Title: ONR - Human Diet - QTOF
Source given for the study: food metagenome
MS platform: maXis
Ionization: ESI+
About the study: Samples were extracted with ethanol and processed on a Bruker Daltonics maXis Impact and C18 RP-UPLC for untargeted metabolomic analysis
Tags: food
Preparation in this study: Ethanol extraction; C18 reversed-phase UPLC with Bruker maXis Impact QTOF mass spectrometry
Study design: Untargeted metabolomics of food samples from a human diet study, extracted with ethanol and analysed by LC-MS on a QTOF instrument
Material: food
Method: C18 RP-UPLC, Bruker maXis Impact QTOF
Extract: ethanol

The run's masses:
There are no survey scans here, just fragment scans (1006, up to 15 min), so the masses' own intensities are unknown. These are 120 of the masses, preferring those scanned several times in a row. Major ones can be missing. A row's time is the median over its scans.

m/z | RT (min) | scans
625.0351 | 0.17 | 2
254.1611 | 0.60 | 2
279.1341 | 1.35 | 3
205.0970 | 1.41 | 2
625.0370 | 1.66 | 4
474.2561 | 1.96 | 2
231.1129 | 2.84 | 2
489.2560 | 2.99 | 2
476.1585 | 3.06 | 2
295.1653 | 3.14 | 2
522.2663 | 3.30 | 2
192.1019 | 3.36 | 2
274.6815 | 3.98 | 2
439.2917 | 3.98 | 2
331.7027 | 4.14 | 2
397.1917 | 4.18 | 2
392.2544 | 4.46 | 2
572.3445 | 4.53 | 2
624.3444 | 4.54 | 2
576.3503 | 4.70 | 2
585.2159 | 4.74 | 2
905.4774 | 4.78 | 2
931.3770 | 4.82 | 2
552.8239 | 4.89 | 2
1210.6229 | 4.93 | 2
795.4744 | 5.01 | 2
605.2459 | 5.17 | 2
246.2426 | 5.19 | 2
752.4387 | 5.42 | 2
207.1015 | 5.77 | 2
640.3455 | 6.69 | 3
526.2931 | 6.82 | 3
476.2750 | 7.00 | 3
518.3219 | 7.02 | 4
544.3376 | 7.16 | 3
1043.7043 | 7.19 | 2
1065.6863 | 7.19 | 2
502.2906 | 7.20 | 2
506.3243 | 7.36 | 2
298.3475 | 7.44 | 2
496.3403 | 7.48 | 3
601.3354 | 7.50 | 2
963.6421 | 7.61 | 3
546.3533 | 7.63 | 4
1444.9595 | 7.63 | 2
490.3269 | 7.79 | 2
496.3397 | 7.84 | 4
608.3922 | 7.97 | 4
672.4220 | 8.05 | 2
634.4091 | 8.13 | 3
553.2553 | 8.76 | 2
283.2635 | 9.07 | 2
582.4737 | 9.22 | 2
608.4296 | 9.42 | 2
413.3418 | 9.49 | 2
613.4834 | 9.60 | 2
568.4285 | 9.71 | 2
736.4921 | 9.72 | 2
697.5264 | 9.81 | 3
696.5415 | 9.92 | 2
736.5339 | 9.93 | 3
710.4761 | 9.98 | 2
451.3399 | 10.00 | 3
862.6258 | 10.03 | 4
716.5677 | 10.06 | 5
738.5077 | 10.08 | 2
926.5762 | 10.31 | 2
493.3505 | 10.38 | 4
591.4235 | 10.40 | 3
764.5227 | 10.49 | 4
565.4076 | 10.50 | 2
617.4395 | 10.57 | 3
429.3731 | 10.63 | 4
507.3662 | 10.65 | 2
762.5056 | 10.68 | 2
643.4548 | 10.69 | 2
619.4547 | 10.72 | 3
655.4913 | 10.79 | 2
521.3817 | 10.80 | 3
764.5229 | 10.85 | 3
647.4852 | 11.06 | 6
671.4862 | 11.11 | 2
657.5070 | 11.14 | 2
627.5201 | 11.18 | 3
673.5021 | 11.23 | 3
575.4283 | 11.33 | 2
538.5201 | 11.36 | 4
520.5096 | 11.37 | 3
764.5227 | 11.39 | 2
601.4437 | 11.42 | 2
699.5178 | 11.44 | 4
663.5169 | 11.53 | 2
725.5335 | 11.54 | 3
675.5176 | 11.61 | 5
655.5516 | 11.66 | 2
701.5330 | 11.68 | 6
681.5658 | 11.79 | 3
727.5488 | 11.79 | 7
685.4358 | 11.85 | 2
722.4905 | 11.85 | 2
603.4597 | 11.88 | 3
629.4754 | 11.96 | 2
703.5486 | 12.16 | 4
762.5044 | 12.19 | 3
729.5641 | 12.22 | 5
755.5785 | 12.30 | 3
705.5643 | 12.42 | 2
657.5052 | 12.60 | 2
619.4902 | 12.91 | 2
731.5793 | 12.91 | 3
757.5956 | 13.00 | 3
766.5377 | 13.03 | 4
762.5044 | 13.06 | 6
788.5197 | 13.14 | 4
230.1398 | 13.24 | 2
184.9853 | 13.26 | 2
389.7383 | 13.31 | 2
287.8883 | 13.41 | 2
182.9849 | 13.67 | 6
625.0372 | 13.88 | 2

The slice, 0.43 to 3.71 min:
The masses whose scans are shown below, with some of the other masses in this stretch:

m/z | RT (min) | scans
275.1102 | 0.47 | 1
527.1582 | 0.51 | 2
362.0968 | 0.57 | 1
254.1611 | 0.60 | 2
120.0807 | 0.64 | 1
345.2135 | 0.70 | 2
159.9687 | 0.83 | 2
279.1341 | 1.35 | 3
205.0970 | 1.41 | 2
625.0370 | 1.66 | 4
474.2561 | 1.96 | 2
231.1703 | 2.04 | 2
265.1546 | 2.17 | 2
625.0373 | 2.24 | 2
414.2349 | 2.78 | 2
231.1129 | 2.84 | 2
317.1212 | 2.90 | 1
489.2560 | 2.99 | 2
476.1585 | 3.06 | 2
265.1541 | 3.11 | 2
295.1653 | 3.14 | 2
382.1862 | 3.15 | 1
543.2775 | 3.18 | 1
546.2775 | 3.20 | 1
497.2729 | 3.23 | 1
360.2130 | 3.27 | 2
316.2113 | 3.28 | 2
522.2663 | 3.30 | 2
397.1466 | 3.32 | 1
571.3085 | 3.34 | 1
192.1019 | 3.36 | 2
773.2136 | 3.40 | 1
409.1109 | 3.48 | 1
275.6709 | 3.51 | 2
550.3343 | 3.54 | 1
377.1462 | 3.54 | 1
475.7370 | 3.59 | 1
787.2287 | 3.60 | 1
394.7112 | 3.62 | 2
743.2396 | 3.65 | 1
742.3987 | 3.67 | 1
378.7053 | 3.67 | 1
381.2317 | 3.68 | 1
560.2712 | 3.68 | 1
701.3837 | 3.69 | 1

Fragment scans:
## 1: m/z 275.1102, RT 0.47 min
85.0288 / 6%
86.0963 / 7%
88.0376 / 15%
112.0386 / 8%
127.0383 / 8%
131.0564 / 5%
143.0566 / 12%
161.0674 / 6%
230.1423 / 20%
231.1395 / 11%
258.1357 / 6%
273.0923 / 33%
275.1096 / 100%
Low-mass fragments fit 86.0963 C5H12N+, 85.0288 C4H5O2+. Commonly read as 86.0963 (leucine or isoleucine immonium), though other structures fit. No formula scored well. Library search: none.

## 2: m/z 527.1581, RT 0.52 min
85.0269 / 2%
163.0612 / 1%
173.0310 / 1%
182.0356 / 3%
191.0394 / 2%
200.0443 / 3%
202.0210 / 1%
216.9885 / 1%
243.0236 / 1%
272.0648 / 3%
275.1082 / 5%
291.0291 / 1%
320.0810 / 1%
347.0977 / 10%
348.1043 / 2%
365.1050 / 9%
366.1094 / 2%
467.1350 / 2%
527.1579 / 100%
Ion C18H32NaO16+, likely [M+Na]+ of C18H32O16; structure open.

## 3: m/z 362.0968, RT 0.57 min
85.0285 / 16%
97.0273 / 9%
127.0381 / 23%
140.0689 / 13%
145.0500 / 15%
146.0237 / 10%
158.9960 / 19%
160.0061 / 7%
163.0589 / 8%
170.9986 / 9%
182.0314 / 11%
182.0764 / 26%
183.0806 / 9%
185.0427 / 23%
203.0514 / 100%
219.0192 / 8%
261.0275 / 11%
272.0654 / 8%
Low-mass fragments fit 145.0500 C6H9O4+, 85.0285 C4H5O2+. No formula scored well. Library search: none.

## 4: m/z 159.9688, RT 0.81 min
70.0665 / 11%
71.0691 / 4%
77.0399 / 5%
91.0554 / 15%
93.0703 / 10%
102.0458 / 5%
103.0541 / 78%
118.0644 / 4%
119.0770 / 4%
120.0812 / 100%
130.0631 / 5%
No formula scored well. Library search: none.

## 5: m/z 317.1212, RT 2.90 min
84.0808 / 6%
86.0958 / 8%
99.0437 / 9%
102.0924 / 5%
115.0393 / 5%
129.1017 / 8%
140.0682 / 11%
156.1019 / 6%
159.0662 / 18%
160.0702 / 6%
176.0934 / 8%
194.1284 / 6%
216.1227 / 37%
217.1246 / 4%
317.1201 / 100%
Low-mass fragments fit 159.0662 C8H7N4+, 156.1019 C8H14NO2+, 115.0393 C5H7O3+, 99.0437 C5H7O2+, 84.0808 C5H10N+. Commonly read as 84.0808 (lysine or pipecolate immonium), though other structures fit. No formula scored well. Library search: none.

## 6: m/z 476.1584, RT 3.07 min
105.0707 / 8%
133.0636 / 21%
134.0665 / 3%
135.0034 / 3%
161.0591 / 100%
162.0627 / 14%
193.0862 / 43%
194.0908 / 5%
Ion formula probably C20H30NO10S+. Confidence 0.69.
Assigned peaks:
  105.0707 = C8H9+
  161.0591 = C10H9O2+
  193.0862 = C11H13O3+

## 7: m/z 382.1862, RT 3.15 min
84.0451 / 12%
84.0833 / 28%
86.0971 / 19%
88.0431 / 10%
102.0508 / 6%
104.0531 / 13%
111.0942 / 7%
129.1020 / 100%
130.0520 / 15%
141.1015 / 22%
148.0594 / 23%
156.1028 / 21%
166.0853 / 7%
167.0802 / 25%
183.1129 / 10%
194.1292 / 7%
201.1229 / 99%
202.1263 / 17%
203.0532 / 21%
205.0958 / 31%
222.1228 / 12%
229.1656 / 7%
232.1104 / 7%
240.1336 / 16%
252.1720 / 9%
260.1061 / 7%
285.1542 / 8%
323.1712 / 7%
Low-mass fragments fit 129.1020 C6H13N2O+. No formula scored well. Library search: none.

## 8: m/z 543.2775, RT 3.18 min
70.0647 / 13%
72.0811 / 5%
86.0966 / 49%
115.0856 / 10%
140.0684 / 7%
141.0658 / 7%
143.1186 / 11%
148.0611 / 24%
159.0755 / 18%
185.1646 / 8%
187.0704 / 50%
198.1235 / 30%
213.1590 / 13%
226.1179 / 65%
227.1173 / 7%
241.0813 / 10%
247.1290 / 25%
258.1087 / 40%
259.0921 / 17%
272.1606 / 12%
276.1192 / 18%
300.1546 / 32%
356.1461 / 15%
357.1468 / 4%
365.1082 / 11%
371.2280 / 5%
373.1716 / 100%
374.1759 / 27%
Ion C23H39N6O9+, likely [M+H]+ of C23H38N6O9; structure open. Confidence 0.90.
Assigned peaks:
  70.0647 = C4H8N+
  72.0811 = C4H10N+
  86.0966 = C5H12N+
  141.0658 = C6H9N2O2+
  143.1186 = C7H15N2O+
  185.1646 = C10H21N2O+
  198.1235 = C9H16N3O2+
  213.1590 = C11H21N2O2+
  226.1179 = C10H16N3O3+
  227.1173 = C14H15N2O+
  241.0813 = C10H13N2O5+
  247.1290 = C10H19N2O5+
  258.1087 = C10H16N3O5+
  259.0921 = C10H15N2O6+
  272.1606 = C12H22N3O4+
  276.1192 = C10H18N3O6+
  300.1546 = C13H22N3O5+
  356.1461 = C15H22N3O7+
  373.1716 = C15H25N4O7+

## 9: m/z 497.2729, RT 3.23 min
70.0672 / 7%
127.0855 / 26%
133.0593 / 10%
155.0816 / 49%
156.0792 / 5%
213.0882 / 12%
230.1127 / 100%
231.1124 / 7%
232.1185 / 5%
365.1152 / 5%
Tentatively CCC(C)C(NC(=O)C1CCCN1C(=O)CN)C(=O)N1CCCC1C(=O)NC(CC(N)=O)C(=O)O or a related isomer (C22H36N6O7, [M+H]+). Confidence 0.52.
Assigned peaks:
  155.0816 = C7H11N2O2+
  213.0882 = C10H9N6+
  230.1127 = C9H16N3O4+
  231.1124 = C13H15N2O2+

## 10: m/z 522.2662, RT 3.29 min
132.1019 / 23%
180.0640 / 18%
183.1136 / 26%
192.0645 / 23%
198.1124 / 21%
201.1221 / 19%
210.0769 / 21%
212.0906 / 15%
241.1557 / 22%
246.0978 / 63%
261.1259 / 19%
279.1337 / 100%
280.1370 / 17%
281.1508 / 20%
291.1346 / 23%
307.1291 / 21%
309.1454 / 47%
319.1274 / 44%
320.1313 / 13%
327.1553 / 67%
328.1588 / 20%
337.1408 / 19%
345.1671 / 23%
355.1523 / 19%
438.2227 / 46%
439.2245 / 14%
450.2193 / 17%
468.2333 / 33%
Ion formula probably C23H36N7O7+. Another ion of the same compound would help confirm this. Confidence 0.67.
Assigned peaks:
  132.1019 = C6H14NO2+
  180.0640 = C7H8N4O2+•
  183.1136 = C9H15N2O2+
  192.0645 = C8H8N4O2+•
  198.1124 = C10H16NO3+
  212.0906 = C8H12N4O3+•
  241.1557 = C12H21N2O3+
  261.1259 = C17H15N3+•
  279.1337 = C14H19N2O4+
  281.1508 = C15H17N6+
  291.1346 = C15H19N2O4+
  307.1291 = C15H19N2O5+
  309.1454 = C15H21N2O5+
  319.1274 = C14H17N5O4+•
  345.1671 = C16H21N6O3+
  355.1523 = C19H21N3O4+•
  438.2227 = C21H32N3O7+
  468.2333 = C20H32N6O7+•

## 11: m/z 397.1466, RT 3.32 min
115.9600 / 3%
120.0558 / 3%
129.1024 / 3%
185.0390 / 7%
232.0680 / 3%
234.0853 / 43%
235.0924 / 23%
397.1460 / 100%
Formula candidates: C15H21N6O7+, score 0.52. If right, neutral C15H20N6O7, [M+H]+. Under C15H21N6O7+: assigned ions: 235.0924 C8H15N2O6+, 232.0680 C6H10N5O5+, 129.1024 C6H13N2O+, 120.0558 C6H6N3+. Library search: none.

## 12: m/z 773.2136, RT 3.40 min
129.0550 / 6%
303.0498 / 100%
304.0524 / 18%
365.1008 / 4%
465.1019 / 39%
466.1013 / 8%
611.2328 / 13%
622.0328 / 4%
Tentatively CC1OC(OCC2OC(Oc3cc(O)c4c(=O)c(OC5OC(CO)C(O)C(O)C5O)c(-c5ccc(O)c(O)c5)oc4c3)C(O)C(O)C2O)C(O)C(O)C1O or a related isomer (C33H40O21, [M+H]+). Confidence 0.53. Class: Flavonoids.
Assigned peaks:
  129.0550 = C6H9O3+
  303.0498 = C15H11O7+
  365.1008 = C21H17O6+
  465.1019 = C21H21O12+
  611.2328 = C29H39O14+

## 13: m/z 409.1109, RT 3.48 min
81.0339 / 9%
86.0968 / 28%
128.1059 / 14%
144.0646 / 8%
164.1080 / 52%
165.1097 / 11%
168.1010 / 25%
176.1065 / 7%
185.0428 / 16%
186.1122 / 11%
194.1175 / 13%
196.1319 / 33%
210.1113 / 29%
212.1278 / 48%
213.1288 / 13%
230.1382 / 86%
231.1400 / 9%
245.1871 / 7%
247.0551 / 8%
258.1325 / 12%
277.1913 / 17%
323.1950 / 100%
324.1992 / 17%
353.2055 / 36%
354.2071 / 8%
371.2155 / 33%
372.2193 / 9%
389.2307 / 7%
Low-mass fragments fit 86.0968 C5H12N+, 81.0339 C5H5O+. Commonly read as 86.0968 (leucine or isoleucine immonium), though other structures fit. No formula scored well. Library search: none.

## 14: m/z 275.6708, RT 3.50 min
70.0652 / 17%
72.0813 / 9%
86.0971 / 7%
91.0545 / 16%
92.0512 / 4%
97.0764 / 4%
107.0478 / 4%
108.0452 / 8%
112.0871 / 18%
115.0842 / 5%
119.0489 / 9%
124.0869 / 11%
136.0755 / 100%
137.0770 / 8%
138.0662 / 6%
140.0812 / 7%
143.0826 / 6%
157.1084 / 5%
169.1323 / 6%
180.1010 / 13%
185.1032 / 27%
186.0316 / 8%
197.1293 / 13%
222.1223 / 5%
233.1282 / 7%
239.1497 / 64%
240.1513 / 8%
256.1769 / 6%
Low-mass fragments fit 72.0813 C4H10N+, 70.0652 C4H8N+. Commonly read as 70.0652 (proline immonium), though other structures fit. No formula scored well. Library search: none.

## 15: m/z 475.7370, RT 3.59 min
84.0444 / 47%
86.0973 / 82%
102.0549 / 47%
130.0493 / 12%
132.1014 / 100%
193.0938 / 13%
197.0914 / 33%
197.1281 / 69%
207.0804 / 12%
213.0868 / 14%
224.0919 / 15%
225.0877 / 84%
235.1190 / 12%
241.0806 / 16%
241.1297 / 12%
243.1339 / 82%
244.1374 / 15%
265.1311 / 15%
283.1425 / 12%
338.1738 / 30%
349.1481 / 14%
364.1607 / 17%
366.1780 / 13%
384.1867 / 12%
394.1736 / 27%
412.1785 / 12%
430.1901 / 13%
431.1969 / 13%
Low-mass fragments fit 130.0493 C5H8NO3+, 102.0549 C4H8NO2+, 84.0444 C4H6NO+. Commonly read as 84.0444 (glutamate or glutamine fragment), though other structures fit. No formula scored well. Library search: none.

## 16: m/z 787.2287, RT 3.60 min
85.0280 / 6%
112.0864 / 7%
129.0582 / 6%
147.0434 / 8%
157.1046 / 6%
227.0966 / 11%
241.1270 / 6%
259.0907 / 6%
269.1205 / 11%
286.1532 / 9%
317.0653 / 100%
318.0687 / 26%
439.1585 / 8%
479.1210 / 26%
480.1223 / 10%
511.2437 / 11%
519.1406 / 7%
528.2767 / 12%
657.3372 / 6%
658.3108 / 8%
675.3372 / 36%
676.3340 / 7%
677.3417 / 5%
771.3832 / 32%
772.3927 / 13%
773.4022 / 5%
Tentatively COc1cc(-c2oc3cc(OC4OC(CO)C(O)C(O)C4O)cc(O)c3c(=O)c2OC2OC(CO)C(O)C(O)C2OC2OC(C)C(O)C(O)C2O)ccc1O or a related isomer (C34H42O21, [M+H]+).

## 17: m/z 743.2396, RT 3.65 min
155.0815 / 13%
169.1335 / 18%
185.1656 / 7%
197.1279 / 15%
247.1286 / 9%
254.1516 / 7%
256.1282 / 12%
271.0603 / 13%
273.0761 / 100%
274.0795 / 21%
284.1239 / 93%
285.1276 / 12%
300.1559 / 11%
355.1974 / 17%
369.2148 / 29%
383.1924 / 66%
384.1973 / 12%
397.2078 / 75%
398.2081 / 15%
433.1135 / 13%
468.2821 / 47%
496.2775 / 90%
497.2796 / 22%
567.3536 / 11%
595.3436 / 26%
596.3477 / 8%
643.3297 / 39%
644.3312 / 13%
Ion formula probably C33H43O19+. This scan alone may not settle the call.

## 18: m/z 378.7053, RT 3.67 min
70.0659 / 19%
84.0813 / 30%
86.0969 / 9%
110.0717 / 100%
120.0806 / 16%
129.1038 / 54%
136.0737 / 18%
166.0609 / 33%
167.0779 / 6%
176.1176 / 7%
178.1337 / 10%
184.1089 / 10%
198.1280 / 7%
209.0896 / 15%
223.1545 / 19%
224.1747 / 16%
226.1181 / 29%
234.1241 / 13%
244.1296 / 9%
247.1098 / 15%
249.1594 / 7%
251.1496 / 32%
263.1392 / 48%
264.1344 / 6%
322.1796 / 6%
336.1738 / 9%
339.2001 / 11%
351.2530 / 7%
Low-mass fragments fit 120.0806 C8H10N+, 110.0717 C5H8N3+, 86.0969 C5H12N+, 84.0813 C5H10N+. Commonly read as 120.0806 (phenylalanine immonium), 110.0717 (histidine immonium), 84.0813 (lysine or pipecolate immonium), though other structures fit. No formula scored well. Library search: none.

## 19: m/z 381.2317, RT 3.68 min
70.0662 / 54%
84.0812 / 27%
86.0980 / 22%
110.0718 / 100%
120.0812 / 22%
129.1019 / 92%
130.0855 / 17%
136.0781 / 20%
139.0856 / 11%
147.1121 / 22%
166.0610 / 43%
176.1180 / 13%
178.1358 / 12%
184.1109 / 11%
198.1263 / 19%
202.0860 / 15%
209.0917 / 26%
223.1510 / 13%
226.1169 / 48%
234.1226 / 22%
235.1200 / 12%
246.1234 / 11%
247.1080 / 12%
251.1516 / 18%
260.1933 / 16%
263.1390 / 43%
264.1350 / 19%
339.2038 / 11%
Low-mass fragments fit 129.1019 C6H13N2O+, 120.0812 C8H10N+, 84.0812 C5H10N+. Commonly read as 120.0812 (phenylalanine immonium), 84.0812 (lysine or pipecolate immonium), though other structures fit. No formula scored well. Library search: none.

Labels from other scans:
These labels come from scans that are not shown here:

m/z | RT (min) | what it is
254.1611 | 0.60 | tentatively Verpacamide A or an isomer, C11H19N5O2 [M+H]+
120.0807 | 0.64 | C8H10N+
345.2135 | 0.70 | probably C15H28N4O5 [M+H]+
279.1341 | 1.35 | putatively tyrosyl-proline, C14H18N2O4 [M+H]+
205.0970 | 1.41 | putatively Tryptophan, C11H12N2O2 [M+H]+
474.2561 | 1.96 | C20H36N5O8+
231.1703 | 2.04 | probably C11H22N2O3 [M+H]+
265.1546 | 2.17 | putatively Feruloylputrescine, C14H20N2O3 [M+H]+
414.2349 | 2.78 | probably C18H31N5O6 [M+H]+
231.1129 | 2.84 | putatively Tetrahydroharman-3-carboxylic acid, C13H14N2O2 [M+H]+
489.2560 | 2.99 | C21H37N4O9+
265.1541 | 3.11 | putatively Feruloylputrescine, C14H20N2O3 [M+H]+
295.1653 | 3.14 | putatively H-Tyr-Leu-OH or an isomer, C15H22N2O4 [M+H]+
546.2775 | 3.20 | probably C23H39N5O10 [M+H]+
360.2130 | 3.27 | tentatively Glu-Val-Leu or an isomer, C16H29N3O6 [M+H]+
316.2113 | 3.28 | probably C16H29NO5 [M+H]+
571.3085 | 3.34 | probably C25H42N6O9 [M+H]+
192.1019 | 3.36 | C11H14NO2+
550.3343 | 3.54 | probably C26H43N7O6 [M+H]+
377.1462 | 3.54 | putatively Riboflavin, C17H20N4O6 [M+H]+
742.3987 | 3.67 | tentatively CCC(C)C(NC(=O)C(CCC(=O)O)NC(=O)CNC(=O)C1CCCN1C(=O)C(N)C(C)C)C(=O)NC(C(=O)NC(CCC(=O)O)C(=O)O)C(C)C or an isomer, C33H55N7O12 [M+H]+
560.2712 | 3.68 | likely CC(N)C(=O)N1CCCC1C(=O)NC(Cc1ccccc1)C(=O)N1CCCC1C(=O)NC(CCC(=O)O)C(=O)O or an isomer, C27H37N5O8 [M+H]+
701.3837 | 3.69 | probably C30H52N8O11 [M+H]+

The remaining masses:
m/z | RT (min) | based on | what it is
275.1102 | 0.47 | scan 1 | not assigned
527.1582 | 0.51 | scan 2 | probably C18H32O16 [M+Na]+
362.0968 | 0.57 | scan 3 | not assigned
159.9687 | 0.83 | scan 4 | not assigned
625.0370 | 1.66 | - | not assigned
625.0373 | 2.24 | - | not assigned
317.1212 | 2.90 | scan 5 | not assigned
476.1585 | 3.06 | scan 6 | tentatively C20H30NO10S+
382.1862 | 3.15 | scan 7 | not assigned
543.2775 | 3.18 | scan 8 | probably C23H38N6O9 [M+H]+
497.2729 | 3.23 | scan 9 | tentatively CCC(C)C(NC(=O)C1CCCN1C(=O)CN)C(=O)N1CCCC1C(=O)NC(CC(N)=O)C(=O)O or an isomer, C22H36N6O7 [M+H]+
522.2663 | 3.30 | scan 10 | tentatively C23H36N7O7+
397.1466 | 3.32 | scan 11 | not assigned
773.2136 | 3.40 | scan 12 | tentatively CC1OC(OCC2OC(Oc3cc(O)c4c(=O)c(OC5OC(CO)C(O)C(O)C5O)c(-c5ccc(O)c(O)c5)oc4c3)C(O)C(O)C2O)C(O)C(O)C1O or an isomer, C33H40O21 [M+H]+
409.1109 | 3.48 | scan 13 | not assigned
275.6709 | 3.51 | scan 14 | not assigned
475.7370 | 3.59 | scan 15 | not assigned
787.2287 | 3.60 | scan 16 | tentatively COc1cc(-c2oc3cc(OC4OC(CO)C(O)C(O)C4O)cc(O)c3c(=O)c2OC2OC(CO)C(O)C(O)C2OC2OC(C)C(O)C(O)C2O)ccc1O or an isomer, C34H42O21 [M+H]+
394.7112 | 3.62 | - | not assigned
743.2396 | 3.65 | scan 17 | tentatively C33H43O19+
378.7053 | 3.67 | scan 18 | not assigned
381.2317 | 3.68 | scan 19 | not assigned